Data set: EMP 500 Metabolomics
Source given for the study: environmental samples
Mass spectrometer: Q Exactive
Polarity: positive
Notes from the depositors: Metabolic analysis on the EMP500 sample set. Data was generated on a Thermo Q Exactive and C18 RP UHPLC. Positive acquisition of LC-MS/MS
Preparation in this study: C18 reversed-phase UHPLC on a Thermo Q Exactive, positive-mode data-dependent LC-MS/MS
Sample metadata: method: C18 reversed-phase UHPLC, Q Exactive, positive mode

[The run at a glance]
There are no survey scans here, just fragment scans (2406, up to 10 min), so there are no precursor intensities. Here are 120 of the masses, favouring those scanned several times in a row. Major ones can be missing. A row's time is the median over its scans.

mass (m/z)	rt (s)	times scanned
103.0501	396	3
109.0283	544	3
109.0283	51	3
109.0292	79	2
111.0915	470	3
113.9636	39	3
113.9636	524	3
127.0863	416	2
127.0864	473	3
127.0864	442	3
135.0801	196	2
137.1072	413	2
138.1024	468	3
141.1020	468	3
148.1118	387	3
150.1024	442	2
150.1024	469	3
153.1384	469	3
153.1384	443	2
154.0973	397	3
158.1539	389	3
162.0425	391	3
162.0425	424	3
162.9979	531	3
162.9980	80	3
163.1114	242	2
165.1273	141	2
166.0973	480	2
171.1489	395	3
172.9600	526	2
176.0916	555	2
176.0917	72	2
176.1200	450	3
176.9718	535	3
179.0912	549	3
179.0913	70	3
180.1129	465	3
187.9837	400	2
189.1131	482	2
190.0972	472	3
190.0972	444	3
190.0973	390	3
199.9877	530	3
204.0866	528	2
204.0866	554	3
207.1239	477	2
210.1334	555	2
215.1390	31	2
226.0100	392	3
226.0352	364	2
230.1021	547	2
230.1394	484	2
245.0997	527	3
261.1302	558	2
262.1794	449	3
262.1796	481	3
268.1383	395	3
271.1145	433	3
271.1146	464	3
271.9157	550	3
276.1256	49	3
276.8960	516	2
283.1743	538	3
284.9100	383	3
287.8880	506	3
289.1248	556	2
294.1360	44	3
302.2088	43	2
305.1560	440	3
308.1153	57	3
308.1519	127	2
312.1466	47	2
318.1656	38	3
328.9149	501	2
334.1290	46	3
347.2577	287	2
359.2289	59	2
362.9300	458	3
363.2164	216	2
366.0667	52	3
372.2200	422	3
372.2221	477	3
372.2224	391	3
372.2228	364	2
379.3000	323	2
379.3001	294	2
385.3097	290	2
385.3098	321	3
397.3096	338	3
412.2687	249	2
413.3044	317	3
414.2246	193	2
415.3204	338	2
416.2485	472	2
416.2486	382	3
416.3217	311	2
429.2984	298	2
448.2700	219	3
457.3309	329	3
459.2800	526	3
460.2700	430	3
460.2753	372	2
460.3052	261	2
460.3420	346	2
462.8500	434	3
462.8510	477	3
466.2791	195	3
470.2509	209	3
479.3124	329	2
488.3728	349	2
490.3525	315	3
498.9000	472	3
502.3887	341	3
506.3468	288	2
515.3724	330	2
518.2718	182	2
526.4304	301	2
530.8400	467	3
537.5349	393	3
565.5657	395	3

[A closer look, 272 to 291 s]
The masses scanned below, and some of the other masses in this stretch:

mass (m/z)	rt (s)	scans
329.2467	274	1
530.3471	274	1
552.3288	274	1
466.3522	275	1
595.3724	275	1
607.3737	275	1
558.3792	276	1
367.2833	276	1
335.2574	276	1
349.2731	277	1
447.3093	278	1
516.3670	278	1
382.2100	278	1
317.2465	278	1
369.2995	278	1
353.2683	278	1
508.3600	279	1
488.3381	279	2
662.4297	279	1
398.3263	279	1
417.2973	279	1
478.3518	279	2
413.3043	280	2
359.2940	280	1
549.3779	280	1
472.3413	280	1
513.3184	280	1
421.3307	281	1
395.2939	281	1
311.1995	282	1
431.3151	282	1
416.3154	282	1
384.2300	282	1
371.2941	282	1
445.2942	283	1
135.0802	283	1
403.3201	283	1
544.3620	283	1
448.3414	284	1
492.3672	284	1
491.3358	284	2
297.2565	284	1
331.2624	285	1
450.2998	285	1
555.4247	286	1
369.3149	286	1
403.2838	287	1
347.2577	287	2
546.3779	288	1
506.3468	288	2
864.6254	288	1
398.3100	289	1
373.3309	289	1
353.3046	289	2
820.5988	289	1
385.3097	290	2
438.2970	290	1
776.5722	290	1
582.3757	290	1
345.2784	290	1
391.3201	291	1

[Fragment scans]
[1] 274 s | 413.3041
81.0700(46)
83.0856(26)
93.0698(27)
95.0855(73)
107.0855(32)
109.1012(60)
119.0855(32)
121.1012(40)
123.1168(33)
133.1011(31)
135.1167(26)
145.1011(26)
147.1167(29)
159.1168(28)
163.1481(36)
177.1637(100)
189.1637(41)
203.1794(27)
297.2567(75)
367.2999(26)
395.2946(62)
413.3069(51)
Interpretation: Ion formula C27H41O3+; adduct and structure open.
Annotated peaks:
  m/z 413.3069 C27H41O3+ precursor
  m/z 395.2946 C27H39O2+ (H2O lost)
  m/z 367.2999 C26H39O+ (CH2O2 lost)
  m/z 297.2567 C22H33+ (C5H8O3 lost)
  m/z 203.1794 C15H23+
  m/z 189.1637 C14H21+
  m/z 177.1637 C13H21+
  m/z 163.1481 C12H19+
  m/z 159.1168 C12H15+
  m/z 147.1167 C11H15+
  m/z 145.1011 C11H13+
  m/z 135.1167 C10H15+
  m/z 133.1011 C10H13+
  m/z 123.1168 C9H15+
  m/z 121.1012 C9H13+
  m/z 119.0855 C9H11+
  m/z 109.1012 C8H13+
  m/z 107.0855 C8H11+
  m/z 95.0855 C7H11+
  m/z 93.0698 C7H9+
  m/z 83.0856 C6H11+
  m/z 81.0700 C6H9+

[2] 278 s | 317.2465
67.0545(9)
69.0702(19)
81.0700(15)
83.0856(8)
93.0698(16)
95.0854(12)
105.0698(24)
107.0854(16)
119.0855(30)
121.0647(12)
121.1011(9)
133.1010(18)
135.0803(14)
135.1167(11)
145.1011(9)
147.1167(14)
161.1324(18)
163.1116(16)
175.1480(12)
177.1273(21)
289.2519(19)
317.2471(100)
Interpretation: Ion formula C21H33O2+; adduct and structure open.
Annotated peaks:
  m/z 317.2471 C21H33O2+ precursor
  m/z 289.2519 C20H33O+ (CO lost)
  m/z 177.1273 C12H17O+ (C9H16O lost)
  m/z 175.1480 C13H19+ (C8H14O2 lost)
  m/z 163.1116 C11H15O+ (C10H18O lost)
  m/z 161.1324 C12H17+ (C9H16O2 lost)
  m/z 147.1167 C11H15+ (C10H18O2 lost)
  m/z 145.1011 C11H13+ (C10H20O2 lost)
  m/z 135.1167 C10H15+ (C11H18O2 lost)
  m/z 135.0803 C9H11O+ (C12H22O lost)
  m/z 133.1010 C10H13+ (C11H20O2 lost)
  m/z 121.1011 C9H13+ (C12H20O2 lost)
  m/z 121.0647 C8H9O+ (C13H24O lost)
  m/z 119.0855 C9H11+ (C12H22O2 lost)
  m/z 107.0854 C8H11+
  m/z 105.0698 C8H9+
  m/z 95.0854 C7H11+
  m/z 93.0698 C7H9+
  m/z 83.0856 C6H11+
  m/z 81.0700 C6H9+
  m/z 69.0702 C5H9+
  m/z 67.0545 C5H7+

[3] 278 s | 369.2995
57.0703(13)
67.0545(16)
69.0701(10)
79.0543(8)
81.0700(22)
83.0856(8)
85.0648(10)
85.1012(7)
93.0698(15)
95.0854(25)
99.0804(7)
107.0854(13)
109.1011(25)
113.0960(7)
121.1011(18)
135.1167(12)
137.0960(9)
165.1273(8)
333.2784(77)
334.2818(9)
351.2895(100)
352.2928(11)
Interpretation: Ion formula C22H41O4+; adduct and structure open.
Annotated peaks:
  m/z 351.2895 C22H39O3+ (H2O lost)
  m/z 333.2784 C22H37O2+ (2 H2O lost)
  m/z 165.1273 C11H17O+
  m/z 137.0960 C9H13O+
  m/z 135.1167 C10H15+
  m/z 121.1011 C9H13+
  m/z 113.0960 C7H13O+
  m/z 109.1011 C8H13+
  m/z 107.0854 C8H11+
  m/z 99.0804 C6H11O+
  m/z 95.0854 C7H11+
  m/z 93.0698 C7H9+
  m/z 85.1012 C6H13+
  m/z 85.0648 C5H9O+
  m/z 83.0856 C6H11+
  m/z 81.0700 C6H9+
  m/z 79.0543 C6H7+
  m/z 69.0701 C5H9+
  m/z 67.0545 C5H7+
  m/z 57.0703 C4H9+

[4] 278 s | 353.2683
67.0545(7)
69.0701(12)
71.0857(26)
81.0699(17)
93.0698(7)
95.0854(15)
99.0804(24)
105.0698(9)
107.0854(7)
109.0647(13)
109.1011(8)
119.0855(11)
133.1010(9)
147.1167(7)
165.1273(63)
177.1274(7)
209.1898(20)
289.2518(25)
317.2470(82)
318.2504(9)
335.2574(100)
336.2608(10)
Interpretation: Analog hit: FA 18:2;O | [M+H]+ | delta +56.0262 | +C3H4O. Likely C21H36O4, observed as [M+H]+. Treat the relationship as a lead only.
Annotated peaks:
  m/z 335.2574 C21H35O3+ (H2O lost)
  m/z 317.2470 C21H33O2+ (2 H2O lost)
  m/z 289.2518 C20H33O+ (CH2O2 + H2O lost)
  m/z 177.1274 C12H17O+ (C9H20O3 lost)
  m/z 165.1273 C11H17O+ (C10H20O3 lost)
  m/z 147.1167 C11H15+
  m/z 133.1010 C10H13+
  m/z 119.0855 C9H11+
  m/z 109.1011 C8H13+
  m/z 107.0854 C8H11+
  m/z 105.0698 C8H9+
  m/z 99.0804 C6H11O+
  m/z 95.0854 C7H11+
  m/z 93.0698 C7H9+
  m/z 81.0699 C6H9+
  m/z 71.0857 C5H11+
  m/z 69.0701 C5H9+
  m/z 67.0545 C5H7+

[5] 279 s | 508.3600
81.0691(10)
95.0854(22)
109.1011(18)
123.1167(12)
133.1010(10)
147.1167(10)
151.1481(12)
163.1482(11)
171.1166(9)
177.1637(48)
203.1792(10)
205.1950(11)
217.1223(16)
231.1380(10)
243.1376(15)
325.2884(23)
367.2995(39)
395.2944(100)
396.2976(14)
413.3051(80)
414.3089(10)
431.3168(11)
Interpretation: C29H50NO6+; most likely C29H46O6 as [M+NH4]+. No structure assigned.
Annotated peaks:
  m/z 431.3168 C27H43O4+ (C2H7NO2 lost)
  m/z 413.3051 C27H41O3+
  m/z 395.2944 C27H39O2+
  m/z 367.2995 C26H39O+
  m/z 325.2884 C24H37+ (C5H13NO6 lost)
  m/z 243.1376 C16H19O2+
  m/z 231.1380 C15H19O2+
  m/z 217.1223 C14H17O2+
  m/z 205.1950 C15H25+
  m/z 203.1792 C15H23+
  m/z 177.1637 C13H21+
  m/z 171.1166 C13H15+
  m/z 163.1482 C12H19+
  m/z 151.1481 C11H19+
  m/z 147.1167 C11H15+
  m/z 133.1010 C10H13+
  m/z 123.1167 C9H15+
  m/z 109.1011 C8H13+
  m/z 95.0854 C7H11+
  m/z 81.0691 C6H9+

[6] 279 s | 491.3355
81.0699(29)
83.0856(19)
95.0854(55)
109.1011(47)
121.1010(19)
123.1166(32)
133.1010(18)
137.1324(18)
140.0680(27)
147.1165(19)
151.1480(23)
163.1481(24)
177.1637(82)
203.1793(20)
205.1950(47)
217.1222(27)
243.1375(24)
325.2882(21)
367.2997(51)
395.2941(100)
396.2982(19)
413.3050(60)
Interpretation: C29H47O6+; most likely C29H46O6 as [M+H]+. No structure assigned. Another ion of the same compound would help confirm this.
Annotated peaks:
  m/z 413.3050 C27H41O3+ (C2H6O3 lost)
  m/z 395.2941 C27H39O2+
  m/z 367.2997 C26H39O+ (C3H8O5 lost)
  m/z 325.2882 C24H37+ (C5H10O6 lost)
  m/z 243.1375 C16H19O2+
  m/z 217.1222 C14H17O2+
  m/z 205.1950 C15H25+
  m/z 203.1793 C15H23+
  m/z 177.1637 C13H21+
  m/z 163.1481 C12H19+
  m/z 151.1480 C11H19+
  m/z 147.1165 C11H15+
  m/z 137.1324 C10H17+
  m/z 133.1010 C10H13+
  m/z 123.1166 C9H15+
  m/z 121.1010 C9H13+
  m/z 109.1011 C8H13+
  m/z 95.0854 C7H11+
  m/z 83.0856 C6H11+
  m/z 81.0699 C6H9+

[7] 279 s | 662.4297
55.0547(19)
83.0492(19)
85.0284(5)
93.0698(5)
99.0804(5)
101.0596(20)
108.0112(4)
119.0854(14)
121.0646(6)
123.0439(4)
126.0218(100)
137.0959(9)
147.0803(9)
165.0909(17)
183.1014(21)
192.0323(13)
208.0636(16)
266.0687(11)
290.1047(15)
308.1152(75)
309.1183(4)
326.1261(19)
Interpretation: C34H64NO9S+; most likely C34H63NO9S as [M+H]+. No structure assigned.
Annotated peaks:
  m/z 326.1261 C12H24NO7S+
  m/z 308.1152 C12H22NO6S+
  m/z 290.1047 C12H20NO5S+
  m/z 266.0687 C9H16NO6S+
  m/z 208.0636 C7H14NO4S+
  m/z 192.0323 C6H10NO4S+
  m/z 183.1014 C10H15O3+
  m/z 165.0909 C10H13O2+
  m/z 147.0803 C10H11O+
  m/z 137.0959 C9H13O+
  m/z 126.0218 C2H8NO3S+
  m/z 123.0439 C7H7O2+
  m/z 121.0646 C8H9O+
  m/z 119.0854 C9H11+
  m/z 101.0596 C5H9O2+
  m/z 99.0804 C6H11O+
  m/z 93.0698 C7H9+
  m/z 85.0284 C4H5O2+
  m/z 83.0492 C5H7O+
  m/z 55.0547 C4H7+

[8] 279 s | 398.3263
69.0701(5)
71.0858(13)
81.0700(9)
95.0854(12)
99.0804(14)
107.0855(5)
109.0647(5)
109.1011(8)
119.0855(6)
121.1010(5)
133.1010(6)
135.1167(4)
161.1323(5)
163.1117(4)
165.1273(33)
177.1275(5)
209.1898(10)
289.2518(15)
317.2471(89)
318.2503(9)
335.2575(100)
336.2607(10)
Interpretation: C23H44NO4+; most likely C23H40O4 as [M+NH4]+. No structure assigned.
Annotated peaks:
  m/z 335.2575 C21H35O3+
  m/z 317.2471 C21H33O2+
  m/z 289.2518 C20H33O+
  m/z 209.1898 C14H25O+ (C9H19NO3 lost)
  m/z 177.1275 C12H17O+
  m/z 165.1273 C11H17O+
  m/z 163.1117 C11H15O+
  m/z 161.1323 C12H17+
  m/z 135.1167 C10H15+
  m/z 133.1010 C10H13+
  m/z 121.1010 C9H13+
  m/z 119.0855 C9H11+
  m/z 109.1011 C8H13+
  m/z 109.0647 C7H9O+
  m/z 107.0855 C8H11+
  m/z 99.0804 C6H11O+
  m/z 95.0854 C7H11+
  m/z 81.0700 C6H9+
  m/z 71.0858 C5H11+
  m/z 69.0701 C5H9+

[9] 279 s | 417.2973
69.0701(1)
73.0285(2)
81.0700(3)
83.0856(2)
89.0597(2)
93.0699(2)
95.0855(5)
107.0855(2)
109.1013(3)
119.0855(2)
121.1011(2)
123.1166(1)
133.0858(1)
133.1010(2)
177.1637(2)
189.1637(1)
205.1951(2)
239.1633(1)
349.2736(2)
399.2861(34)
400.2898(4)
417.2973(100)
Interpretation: C24H42NaO4+; most likely C24H42O4 as [M+Na]+. No structure assigned.
Annotated peaks:
  m/z 417.2973 C24H42NaO4+ precursor
  m/z 399.2861 C24H40NaO3+ (H2O lost)
  m/z 349.2736 C22H37O3+ (C2H5NaO lost)
  m/z 239.1633 C14H23O3+ (C10H19NaO lost)
  m/z 205.1951 C15H25+
  m/z 189.1637 C14H21+
  m/z 177.1637 C13H21+
  m/z 133.1010 C10H13+
  m/z 123.1166 C9H15+
  m/z 121.1011 C9H13+
  m/z 119.0855 C9H11+
  m/z 109.1013 C8H13+
  m/z 107.0855 C8H11+
  m/z 95.0855 C7H11+
  m/z 93.0699 C7H9+
  m/z 83.0856 C6H11+
  m/z 81.0700 C6H9+
  m/z 73.0285 C3H5O2+
  m/z 69.0701 C5H9+

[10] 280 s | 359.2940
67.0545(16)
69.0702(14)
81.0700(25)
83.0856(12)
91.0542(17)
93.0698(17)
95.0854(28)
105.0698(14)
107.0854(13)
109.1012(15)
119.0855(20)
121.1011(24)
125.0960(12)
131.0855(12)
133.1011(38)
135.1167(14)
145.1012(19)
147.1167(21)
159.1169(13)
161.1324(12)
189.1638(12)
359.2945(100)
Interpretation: Ion formula C24H39O2+; adduct and structure open.
Annotated peaks:
  m/z 359.2945 C24H39O2+ precursor
  m/z 189.1638 C14H21+ (C10H18O2 lost)
  m/z 161.1324 C12H17+ (C12H22O2 lost)
  m/z 159.1169 C12H15+
  m/z 147.1167 C11H15+
  m/z 145.1012 C11H13+
  m/z 135.1167 C10H15+
  m/z 133.1011 C10H13+
  m/z 131.0855 C10H11+
  m/z 125.0960 C8H13O+
  m/z 121.1011 C9H13+
  m/z 119.0855 C9H11+
  m/z 109.1012 C8H13+
  m/z 107.0854 C8H11+
  m/z 105.0698 C8H9+
  m/z 95.0854 C7H11+
  m/z 93.0698 C7H9+
  m/z 91.0542 C7H7+
  m/z 83.0856 C6H11+
  m/z 81.0700 C6H9+
  m/z 69.0702 C5H9+
  m/z 67.0545 C5H7+

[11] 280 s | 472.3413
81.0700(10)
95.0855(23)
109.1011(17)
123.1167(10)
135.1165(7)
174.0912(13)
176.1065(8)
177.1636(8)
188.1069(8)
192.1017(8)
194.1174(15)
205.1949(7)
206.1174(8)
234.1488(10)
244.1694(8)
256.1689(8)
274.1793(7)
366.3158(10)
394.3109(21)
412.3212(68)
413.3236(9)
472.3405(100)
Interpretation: Ion formula C29H46NO4+; adduct and structure open.
Annotated peaks:
  m/z 472.3405 C29H46NO4+ precursor
  m/z 412.3212 C27H42NO2+ (C2H4O2 lost)
  m/z 394.3109 C27H40NO+ (C2H6O3 lost)
  m/z 366.3158 C26H40N+ (C3H6O4 lost)
  m/z 274.1793 C17H24NO2+ (C12H22O2 lost)
  m/z 256.1689 C17H22NO+
  m/z 244.1694 C16H22NO+
  m/z 234.1488 C14H20NO2+
  m/z 206.1174 C12H16NO2+
  m/z 205.1949 C15H25+
  m/z 194.1174 C11H16NO2+
  m/z 192.1017 C11H14NO2+
  m/z 188.1069 C12H14NO+
  m/z 177.1636 C13H21+
  m/z 176.1065 C11H14NO+
  m/z 174.0912 C11H12NO+
  m/z 135.1165 C10H15+
  m/z 123.1167 C9H15+
  m/z 109.1011 C8H13+
  m/z 95.0855 C7H11+
  m/z 81.0700 C6H9+

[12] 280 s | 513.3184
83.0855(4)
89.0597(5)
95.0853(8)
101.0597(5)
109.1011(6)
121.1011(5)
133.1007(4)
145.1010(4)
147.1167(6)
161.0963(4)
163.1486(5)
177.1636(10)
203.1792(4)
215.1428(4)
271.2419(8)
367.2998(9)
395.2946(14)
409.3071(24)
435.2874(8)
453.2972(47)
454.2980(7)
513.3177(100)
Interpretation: Appears at about the same time as scan 6, and the two masses fit one molecule, C29H46O6, as [M+H]+ there and [M+Na]+ here. That would make the ion C29H46NaO6+.
Annotated peaks:
  m/z 513.3177 C29H46NaO6+ precursor
  m/z 453.2972 C27H42NaO4+ (C2H4O2 lost)
  m/z 409.3071 C26H42NaO2+ (C3H4O4 lost)
  m/z 395.2946 C27H39O2+
  m/z 367.2998 C26H39O+ (C3H7NaO5 lost)
  m/z 271.2419 C20H31+
  m/z 215.1428 C15H19O+
  m/z 203.1792 C15H23+
  m/z 177.1636 C13H21+
  m/z 163.1486 C12H19+
  m/z 161.0963 C11H13O+
  m/z 147.1167 C11H15+
  m/z 145.1010 C11H13+
  m/z 133.1007 C10H13+
  m/z 121.1011 C9H13+
  m/z 109.1011 C8H13+
  m/z 101.0597 C5H9O2+
  m/z 95.0853 C7H11+
  m/z 83.0855 C6H11+

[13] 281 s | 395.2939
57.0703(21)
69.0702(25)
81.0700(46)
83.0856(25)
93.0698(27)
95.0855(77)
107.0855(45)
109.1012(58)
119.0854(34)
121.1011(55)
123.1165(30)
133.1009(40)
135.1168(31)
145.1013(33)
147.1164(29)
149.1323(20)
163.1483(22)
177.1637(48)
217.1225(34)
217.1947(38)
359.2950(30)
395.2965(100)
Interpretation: Ion formula C27H39O2+; adduct and structure open.
Annotated peaks:
  m/z 395.2965 C27H39O2+ precursor
  m/z 217.1947 C16H25+ (C11H14O2 lost)
  m/z 217.1225 C14H17O2+ (C13H22 lost)
  m/z 177.1637 C13H21+
  m/z 163.1483 C12H19+
  m/z 149.1323 C11H17+
  m/z 147.1164 C11H15+
  m/z 145.1013 C11H13+
  m/z 135.1168 C10H15+
  m/z 133.1009 C10H13+
  m/z 123.1165 C9H15+
  m/z 121.1011 C9H13+
  m/z 119.0854 C9H11+
  m/z 109.1012 C8H13+
  m/z 107.0855 C8H11+
  m/z 95.0855 C7H11+
  m/z 93.0698 C7H9+
  m/z 83.0856 C6H11+
  m/z 81.0700 C6H9+
  m/z 69.0702 C5H9+
  m/z 57.0703 C4H9+

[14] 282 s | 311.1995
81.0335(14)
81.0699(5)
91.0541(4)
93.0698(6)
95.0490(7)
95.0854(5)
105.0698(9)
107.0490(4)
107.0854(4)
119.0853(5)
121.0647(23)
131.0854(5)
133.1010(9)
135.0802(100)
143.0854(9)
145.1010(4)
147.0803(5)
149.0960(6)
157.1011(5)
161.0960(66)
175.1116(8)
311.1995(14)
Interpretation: Ion formula C21H27O2+; adduct and structure open.
Annotated peaks:
  m/z 311.1995 C21H27O2+ precursor
  m/z 175.1116 C12H15O+ (C9H12O lost)
  m/z 161.0960 C11H13O+ (C10H14O lost)
  m/z 157.1011 C12H13+ (C9H14O2 lost)
  m/z 149.0960 C10H13O+ (C11H14O lost)
  m/z 147.0803 C10H11O+ (C11H16O lost)
  m/z 145.1010 C11H13+ (C10H14O2 lost)
  m/z 143.0854 C11H11+ (C10H16O2 lost)
  m/z 135.0802 C9H11O+ (C12H16O lost)
  m/z 133.1010 C10H13+ (C11H14O2 lost)
  m/z 131.0854 C10H11+ (C11H16O2 lost)
  m/z 121.0647 C8H9O+ (C13H18O lost)
  m/z 119.0853 C9H11+ (C12H16O2 lost)
  m/z 107.0854 C8H11+
  m/z 105.0698 C8H9+
  m/z 95.0854 C7H11+
  m/z 95.0490 C6H7O+
  m/z 93.0698 C7H9+
  m/z 91.0541 C7H7+
  m/z 81.0699 C6H9+
  m/z 81.0335 C5H5O+

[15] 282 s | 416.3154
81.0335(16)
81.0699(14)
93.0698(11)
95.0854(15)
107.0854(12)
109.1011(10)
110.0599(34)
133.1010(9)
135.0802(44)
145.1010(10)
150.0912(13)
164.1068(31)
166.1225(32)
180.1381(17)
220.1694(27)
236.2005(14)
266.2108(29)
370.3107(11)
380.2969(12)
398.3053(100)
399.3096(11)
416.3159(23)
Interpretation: Ion formula C26H42NO3+; adduct and structure open. Class: Prenol lipids.
Annotated peaks:
  m/z 416.3159 C26H42NO3+ precursor
  m/z 398.3053 C26H40NO2+ (H2O lost)
  m/z 370.3107 C25H40NO+ (CH2O2 lost)
  m/z 266.2108 C16H28NO2+ (C10H14O lost)
  m/z 236.2005 C15H26NO+ (C11H16O2 lost)
  m/z 220.1694 C14H22NO+ (C12H20O2 lost)
  m/z 180.1381 C11H18NO+
  m/z 166.1225 C10H16NO+
  m/z 164.1068 C10H14NO+
  m/z 150.0912 C9H12NO+
  m/z 145.1010 C11H13+
  m/z 135.0802 C9H11O+
  m/z 133.1010 C10H13+
  m/z 110.0599 C6H8NO+
  m/z 109.1011 C8H13+
  m/z 107.0854 C8H11+
  m/z 95.0854 C7H11+
  m/z 93.0698 C7H9+
  m/z 81.0699 C6H9+
  m/z 81.0335 C5H5O+

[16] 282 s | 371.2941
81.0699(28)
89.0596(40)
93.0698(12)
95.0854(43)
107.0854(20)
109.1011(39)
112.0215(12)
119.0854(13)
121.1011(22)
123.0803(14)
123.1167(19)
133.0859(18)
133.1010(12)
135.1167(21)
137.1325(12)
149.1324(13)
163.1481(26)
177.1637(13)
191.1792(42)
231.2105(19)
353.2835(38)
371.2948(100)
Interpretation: Ion formula C25H39O2+; adduct and structure open.
Annotated peaks:
  m/z 371.2948 C25H39O2+ precursor
  m/z 353.2835 C25H37O+ (H2O lost)
  m/z 231.2105 C17H27+ (C8H12O2 lost)
  m/z 191.1792 C14H23+ (C11H16O2 lost)
  m/z 177.1637 C13H21+ (C12H18O2 lost)
  m/z 163.1481 C12H19+
  m/z 149.1324 C11H17+
  m/z 137.1325 C10H17+
  m/z 135.1167 C10H15+
  m/z 133.1010 C10H13+
  m/z 123.1167 C9H15+
  m/z 123.0803 C8H11O+
  m/z 121.1011 C9H13+
  m/z 119.0854 C9H11+
  m/z 109.1011 C8H13+
  m/z 107.0854 C8H11+
  m/z 95.0854 C7H11+
  m/z 93.0698 C7H9+
  m/z 81.0699 C6H9+

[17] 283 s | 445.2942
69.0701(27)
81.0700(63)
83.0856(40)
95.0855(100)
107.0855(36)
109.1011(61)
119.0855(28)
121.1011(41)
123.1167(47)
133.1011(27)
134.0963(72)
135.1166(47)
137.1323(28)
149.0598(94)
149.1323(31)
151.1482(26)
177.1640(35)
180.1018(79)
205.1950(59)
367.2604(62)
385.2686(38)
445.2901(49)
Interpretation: Ion formula C27H41O5+; adduct and structure open.
Annotated peaks:
  m/z 445.2901 C27H41O5+ precursor
  m/z 205.1950 C15H25+
  m/z 177.1640 C13H21+
  m/z 151.1482 C11H19+
  m/z 149.1323 C11H17+
  m/z 149.0598 C9H9O2+
  m/z 137.1323 C10H17+
  m/z 135.1166 C10H15+
  m/z 133.1011 C10H13+
  m/z 123.1167 C9H15+
  m/z 121.1011 C9H13+
  m/z 119.0855 C9H11+
  m/z 109.1011 C8H13+
  m/z 107.0855 C8H11+
  m/z 95.0855 C7H11+
  m/z 83.0856 C6H11+
  m/z 81.0700 C6H9+
  m/z 69.0701 C5H9+

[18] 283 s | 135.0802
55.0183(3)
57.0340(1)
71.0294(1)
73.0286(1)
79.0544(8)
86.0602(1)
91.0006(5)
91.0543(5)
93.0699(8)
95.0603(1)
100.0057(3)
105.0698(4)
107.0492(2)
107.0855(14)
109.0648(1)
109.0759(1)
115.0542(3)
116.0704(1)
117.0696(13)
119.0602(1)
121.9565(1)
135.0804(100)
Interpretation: Ion formula C9H11O+; adduct and structure open.
Annotated peaks:
  m/z 135.0804 C9H11O+ precursor
  m/z 117.0696 C9H9+ (H2O lost)
  m/z 109.0648 C7H9O+ (C2H2 lost)
  m/z 107.0855 C8H11+ (CO lost)
  m/z 107.0492 C7H7O+ (C2H4 lost)
  m/z 105.0698 C8H9+ (CH2O lost)
  m/z 93.0699 C7H9+ (C2H2O lost)
  m/z 91.0543 C7H7+ (C2H4O lost)
  m/z 79.0544 C6H7+ (C3H4O lost)
  m/z 57.0340 C3H5O+ (C6H6 lost)
  m/z 55.0183 C3H3O+ (C6H8 lost)

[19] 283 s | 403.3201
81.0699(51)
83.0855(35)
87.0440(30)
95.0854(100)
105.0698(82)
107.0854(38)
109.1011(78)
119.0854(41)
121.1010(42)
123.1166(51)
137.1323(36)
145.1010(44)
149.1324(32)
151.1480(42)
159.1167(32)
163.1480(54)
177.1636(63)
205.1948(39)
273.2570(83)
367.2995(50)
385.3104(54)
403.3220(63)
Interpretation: Ion formula C26H43O3+; adduct and structure open.
Annotated peaks:
  m/z 403.3220 C26H43O3+ precursor
  m/z 385.3104 C26H41O2+ (H2O lost)
  m/z 367.2995 C26H39O+ (2 H2O lost)
  m/z 273.2570 C20H33+ (C6H10O3 lost)
  m/z 205.1948 C15H25+ (C11H18O3 lost)
  m/z 177.1636 C13H21+
  m/z 163.1480 C12H19+
  m/z 159.1167 C12H15+
  m/z 151.1480 C11H19+
  m/z 149.1324 C11H17+
  m/z 145.1010 C11H13+
  m/z 137.1323 C10H17+
  m/z 123.1166 C9H15+
  m/z 121.1010 C9H13+
  m/z 119.0854 C9H11+
  m/z 109.1011 C8H13+
  m/z 107.0854 C8H11+
  m/z 105.0698 C8H9+
  m/z 95.0854 C7H11+
  m/z 87.0440 C4H7O2+
  m/z 83.0855 C6H11+
  m/z 81.0699 C6H9+

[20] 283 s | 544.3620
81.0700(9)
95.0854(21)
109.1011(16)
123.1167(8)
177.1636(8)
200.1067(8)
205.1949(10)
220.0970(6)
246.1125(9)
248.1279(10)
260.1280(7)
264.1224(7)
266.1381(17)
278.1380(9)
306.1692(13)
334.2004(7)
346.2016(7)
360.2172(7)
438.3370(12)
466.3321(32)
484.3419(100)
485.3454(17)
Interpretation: C32H50NO6+; most likely C32H49NO6 as [M+H]+. No structure assigned.
Annotated peaks:
  m/z 484.3419 C30H46NO4+ (C2H4O2 lost)
  m/z 466.3321 C30H44NO3+ (C2H6O3 lost)
  m/z 438.3370 C29H44NO2+ (C3H6O4 lost)
  m/z 360.2172 C21H30NO4+ (C11H20O2 lost)
  m/z 346.2016 C20H28NO4+ (C12H22O2 lost)
  m/z 334.2004 C19H28NO4+
  m/z 306.1692 C17H24NO4+
  m/z 278.1380 C15H20NO4+
  m/z 266.1381 C14H20NO4+
  m/z 264.1224 C14H18NO4+
  m/z 260.1280 C15H18NO3+
  m/z 248.1279 C14H18NO3+
  m/z 246.1125 C14H16NO3+
  m/z 220.0970 C12H14NO3+
  m/z 205.1949 C15H25+
  m/z 200.1067 C13H14NO+
  m/z 177.1636 C13H21+
  m/z 123.1167 C9H15+
  m/z 109.1011 C8H13+
  m/z 95.0854 C7H11+
  m/z 81.0700 C6H9+

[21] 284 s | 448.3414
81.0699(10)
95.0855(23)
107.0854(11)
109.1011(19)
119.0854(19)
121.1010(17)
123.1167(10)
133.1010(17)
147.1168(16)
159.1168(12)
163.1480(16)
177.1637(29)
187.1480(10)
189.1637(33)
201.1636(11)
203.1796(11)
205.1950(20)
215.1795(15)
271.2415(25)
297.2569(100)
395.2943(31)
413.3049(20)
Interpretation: Ion formula C27H46NO4+; adduct and structure open.
Annotated peaks:
  m/z 413.3049 C27H41O3+ (H2O + NH3 lost)
  m/z 395.2943 C27H39O2+ (2 H2O + NH3 lost)
  m/z 297.2569 C22H33+ (C5H13NO4 lost)
  m/z 271.2415 C20H31+ (C7H15NO4 lost)
  m/z 215.1795 C16H23+
  m/z 205.1950 C15H25+
  m/z 203.1796 C15H23+
  m/z 201.1636 C15H21+
  m/z 189.1637 C14H21+
  m/z 187.1480 C14H19+
  m/z 177.1637 C13H21+
  m/z 163.1480 C12H19+
  m/z 159.1168 C12H15+
  m/z 147.1168 C11H15+
  m/z 133.1010 C10H13+
  m/z 123.1167 C9H15+
  m/z 121.1010 C9H13+
  m/z 119.0854 C9H11+
  m/z 109.1011 C8H13+
  m/z 107.0854 C8H11+
  m/z 95.0855 C7H11+
  m/z 81.0699 C6H9+

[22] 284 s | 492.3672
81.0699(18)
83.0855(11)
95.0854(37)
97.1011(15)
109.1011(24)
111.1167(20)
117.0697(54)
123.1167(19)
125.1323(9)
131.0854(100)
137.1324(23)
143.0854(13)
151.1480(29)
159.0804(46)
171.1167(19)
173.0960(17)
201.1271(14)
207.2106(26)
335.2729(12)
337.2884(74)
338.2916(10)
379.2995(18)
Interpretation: C29H50NO5+; most likely C29H46O5 as [M+NH4]+. No structure assigned.
Annotated peaks:
  m/z 379.2995 C27H39O+
  m/z 207.2106 C15H27+
  m/z 201.1271 C14H17O+
  m/z 173.0960 C12H13O+
  m/z 171.1167 C13H15+
  m/z 159.0804 C11H11O+
  m/z 151.1480 C11H19+
  m/z 143.0854 C11H11+
  m/z 137.1324 C10H17+
  m/z 131.0854 C10H11+
  m/z 125.1323 C9H17+
  m/z 123.1167 C9H15+
  m/z 117.0697 C9H9+
  m/z 111.1167 C8H15+
  m/z 109.1011 C8H13+
  m/z 97.1011 C7H13+
  m/z 95.0854 C7H11+
  m/z 83.0855 C6H11+
  m/z 81.0699 C6H9+

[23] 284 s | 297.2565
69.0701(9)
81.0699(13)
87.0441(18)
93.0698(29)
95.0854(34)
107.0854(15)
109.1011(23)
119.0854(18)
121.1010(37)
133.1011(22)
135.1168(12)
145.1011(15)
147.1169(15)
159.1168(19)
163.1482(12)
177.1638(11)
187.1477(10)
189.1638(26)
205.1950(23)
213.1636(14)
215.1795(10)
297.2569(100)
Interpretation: Ion formula C22H33+; adduct and structure open.
Annotated peaks:
  m/z 297.2569 C22H33+ precursor
  m/z 215.1795 C16H23+ (C6H10 lost)
  m/z 213.1636 C16H21+ (C6H12 lost)
  m/z 205.1950 C15H25+ (C7H8 lost)
  m/z 189.1638 C14H21+ (C8H12 lost)
  m/z 187.1477 C14H19+ (C8H14 lost)
  m/z 177.1638 C13H21+ (C9H12 lost)
  m/z 163.1482 C12H19+ (C10H14 lost)
  m/z 159.1168 C12H15+ (C10H18 lost)
  m/z 147.1169 C11H15+ (C11H18 lost)
  m/z 145.1011 C11H13+ (C11H20 lost)
  m/z 135.1168 C10H15+ (C12H18 lost)
  m/z 133.1011 C10H13+ (C12H20 lost)
  m/z 121.1010 C9H13+ (C13H20 lost)
  m/z 119.0854 C9H11+ (C13H22 lost)
  m/z 109.1011 C8H13+ (C14H20 lost)
  m/z 107.0854 C8H11+ (C14H22 lost)
  m/z 95.0854 C7H11+
  m/z 93.0698 C7H9+
  m/z 81.0699 C6H9+
  m/z 69.0701 C5H9+

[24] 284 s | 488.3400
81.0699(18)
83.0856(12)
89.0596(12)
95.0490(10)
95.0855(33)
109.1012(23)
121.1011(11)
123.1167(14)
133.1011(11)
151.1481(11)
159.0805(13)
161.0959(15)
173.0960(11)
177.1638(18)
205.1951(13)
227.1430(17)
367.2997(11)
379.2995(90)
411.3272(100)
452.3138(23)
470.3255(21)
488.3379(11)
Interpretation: By mass alone: 151.1481 C11H19+, 133.1011 C10H13+, 123.1167 C9H15+, 121.1011 C9H13+, 109.1012 C8H13+, 95.0855 C7H11+, 95.0490 C6H7O+, 89.0596 C4H9O2+, 83.0856 C6H11+, 81.0699 C6H9+.

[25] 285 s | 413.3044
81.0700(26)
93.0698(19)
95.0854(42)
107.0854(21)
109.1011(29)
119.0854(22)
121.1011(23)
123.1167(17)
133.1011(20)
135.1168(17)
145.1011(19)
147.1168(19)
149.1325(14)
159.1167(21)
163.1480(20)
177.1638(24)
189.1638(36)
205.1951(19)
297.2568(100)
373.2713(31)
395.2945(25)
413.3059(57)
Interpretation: Ion formula C27H41O3+; adduct and structure open.
Annotated peaks:
  m/z 413.3059 C27H41O3+ precursor
  m/z 395.2945 C27H39O2+ (H2O lost)
  m/z 297.2568 C22H33+ (C5H8O3 lost)
  m/z 205.1951 C15H25+
  m/z 189.1638 C14H21+
  m/z 177.1638 C13H21+
  m/z 163.1480 C12H19+
  m/z 159.1167 C12H15+
  m/z 149.1325 C11H17+
  m/z 147.1168 C11H15+
  m/z 145.1011 C11H13+
  m/z 135.1168 C10H15+
  m/z 133.1011 C10H13+
  m/z 123.1167 C9H15+
  m/z 121.1011 C9H13+
  m/z 119.0854 C9H11+
  m/z 109.1011 C8H13+
  m/z 107.0854 C8H11+
  m/z 95.0854 C7H11+
  m/z 93.0698 C7H9+
  m/z 81.0700 C6H9+

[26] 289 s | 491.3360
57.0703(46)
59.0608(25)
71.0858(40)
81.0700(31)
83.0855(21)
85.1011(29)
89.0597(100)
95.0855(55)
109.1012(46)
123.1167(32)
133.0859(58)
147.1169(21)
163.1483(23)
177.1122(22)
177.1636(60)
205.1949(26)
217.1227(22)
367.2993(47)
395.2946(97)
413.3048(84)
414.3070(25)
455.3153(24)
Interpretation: Neutral losses: 2 H2O to 455.3153. By mass alone: 163.1483 C12H19+, 147.1169 C11H15+, 133.0859 C6H13O3+, 123.1167 C9H15+, 109.1012 C8H13+, 95.0855 C7H11+, 89.0597 C4H9O2+, 85.1011 C6H13+, 83.0855 C6H11+, 81.0700 C6H9+, 71.0858 C5H11+, 59.0608 C2H7N2+, 57.0703 C4H9+. Often a marker: 133.0859 (polyethylene glycol unit), 89.0597 (polyethylene glycol unit); isomers are possible.

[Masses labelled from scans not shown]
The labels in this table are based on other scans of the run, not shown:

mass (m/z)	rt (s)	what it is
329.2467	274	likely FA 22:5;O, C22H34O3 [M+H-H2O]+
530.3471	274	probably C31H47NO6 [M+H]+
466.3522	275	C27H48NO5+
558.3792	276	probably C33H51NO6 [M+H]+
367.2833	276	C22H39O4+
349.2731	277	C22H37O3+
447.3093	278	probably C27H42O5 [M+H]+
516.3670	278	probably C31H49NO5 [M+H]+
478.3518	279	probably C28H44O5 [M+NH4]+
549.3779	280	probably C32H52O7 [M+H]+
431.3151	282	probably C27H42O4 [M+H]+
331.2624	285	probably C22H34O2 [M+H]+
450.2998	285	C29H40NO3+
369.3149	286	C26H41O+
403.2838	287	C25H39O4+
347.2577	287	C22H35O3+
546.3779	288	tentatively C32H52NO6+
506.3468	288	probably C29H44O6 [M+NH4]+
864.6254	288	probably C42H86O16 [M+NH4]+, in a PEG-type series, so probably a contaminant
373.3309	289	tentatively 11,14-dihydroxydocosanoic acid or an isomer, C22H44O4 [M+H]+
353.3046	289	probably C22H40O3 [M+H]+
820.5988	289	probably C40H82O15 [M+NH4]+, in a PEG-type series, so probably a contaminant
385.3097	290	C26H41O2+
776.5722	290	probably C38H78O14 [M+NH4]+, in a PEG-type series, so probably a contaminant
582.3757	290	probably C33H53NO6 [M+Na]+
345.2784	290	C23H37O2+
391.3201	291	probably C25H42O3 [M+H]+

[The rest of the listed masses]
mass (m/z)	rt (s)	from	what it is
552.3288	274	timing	probably [M+Na]+ of the molecule that gives 530.3471 (C31H47NO6)
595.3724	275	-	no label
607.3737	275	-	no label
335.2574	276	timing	probably [M+H-H2O]+ of the molecule that gives 353.2683 (C21H36O4)
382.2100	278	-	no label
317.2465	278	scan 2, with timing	probably [M+H-2H2O]+ of the molecule that gives 353.2683 (C21H36O4)
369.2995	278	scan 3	C22H41O4+
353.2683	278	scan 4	probably C21H36O4 [M+H]+
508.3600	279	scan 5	probably C29H46O6 [M+NH4]+
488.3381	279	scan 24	no label
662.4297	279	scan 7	probably C34H63NO9S [M+H]+
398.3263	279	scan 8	probably C23H40O4 [M+NH4]+
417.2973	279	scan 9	probably C24H42O4 [M+Na]+
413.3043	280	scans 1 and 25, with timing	probably [M+H-H2O]+ of the molecule that gives 431.3151 (C27H42O4)
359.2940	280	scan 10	C24H39O2+
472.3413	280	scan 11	C29H46NO4+
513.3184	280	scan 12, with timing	probably [M+Na]+ of the molecule that gives 491.3358 (C29H46O6)
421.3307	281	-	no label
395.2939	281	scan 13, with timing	probably [M+H-2H2O]+ of the molecule that gives 431.3151 (C27H42O4)
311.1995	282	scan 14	C21H27O2+
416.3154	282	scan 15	C26H42NO3+
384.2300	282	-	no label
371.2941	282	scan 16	C25H39O2+
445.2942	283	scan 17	C27H41O5+
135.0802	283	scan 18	C9H11O+
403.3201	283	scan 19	C26H43O3+
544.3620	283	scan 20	probably C32H49NO6 [M+H]+
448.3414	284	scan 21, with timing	probably [M+NH4]+ of the molecule that gives 431.3151 (C27H42O4)
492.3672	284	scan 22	probably C29H46O5 [M+NH4]+
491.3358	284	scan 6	probably C29H46O6 [M+H]+
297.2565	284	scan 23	C22H33+
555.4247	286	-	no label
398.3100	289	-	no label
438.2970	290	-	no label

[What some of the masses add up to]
- At 274 s, 2 masses probably come from one molecule, C31H47NO6: 530.3471 [M+H]+ and 552.3288 [M+Na]+.
- At 278 s, 3 masses probably come from one molecule, C21H36O4: 353.2683 [M+H]+, 335.2574 [M+H-H2O]+ and 317.2465 [M+H-2H2O]+.
- At 282 s, 4 masses probably come from one molecule, C27H42O4: 431.3151 [M+H]+, 448.3414 [M+NH4]+, 413.3043 [M+H-H2O]+ and 395.2939 [M+H-2H2O]+.
- At 284 s, 2 masses probably come from one molecule, C29H46O6: 491.3358 [M+H]+ and 513.3184 [M+Na]+.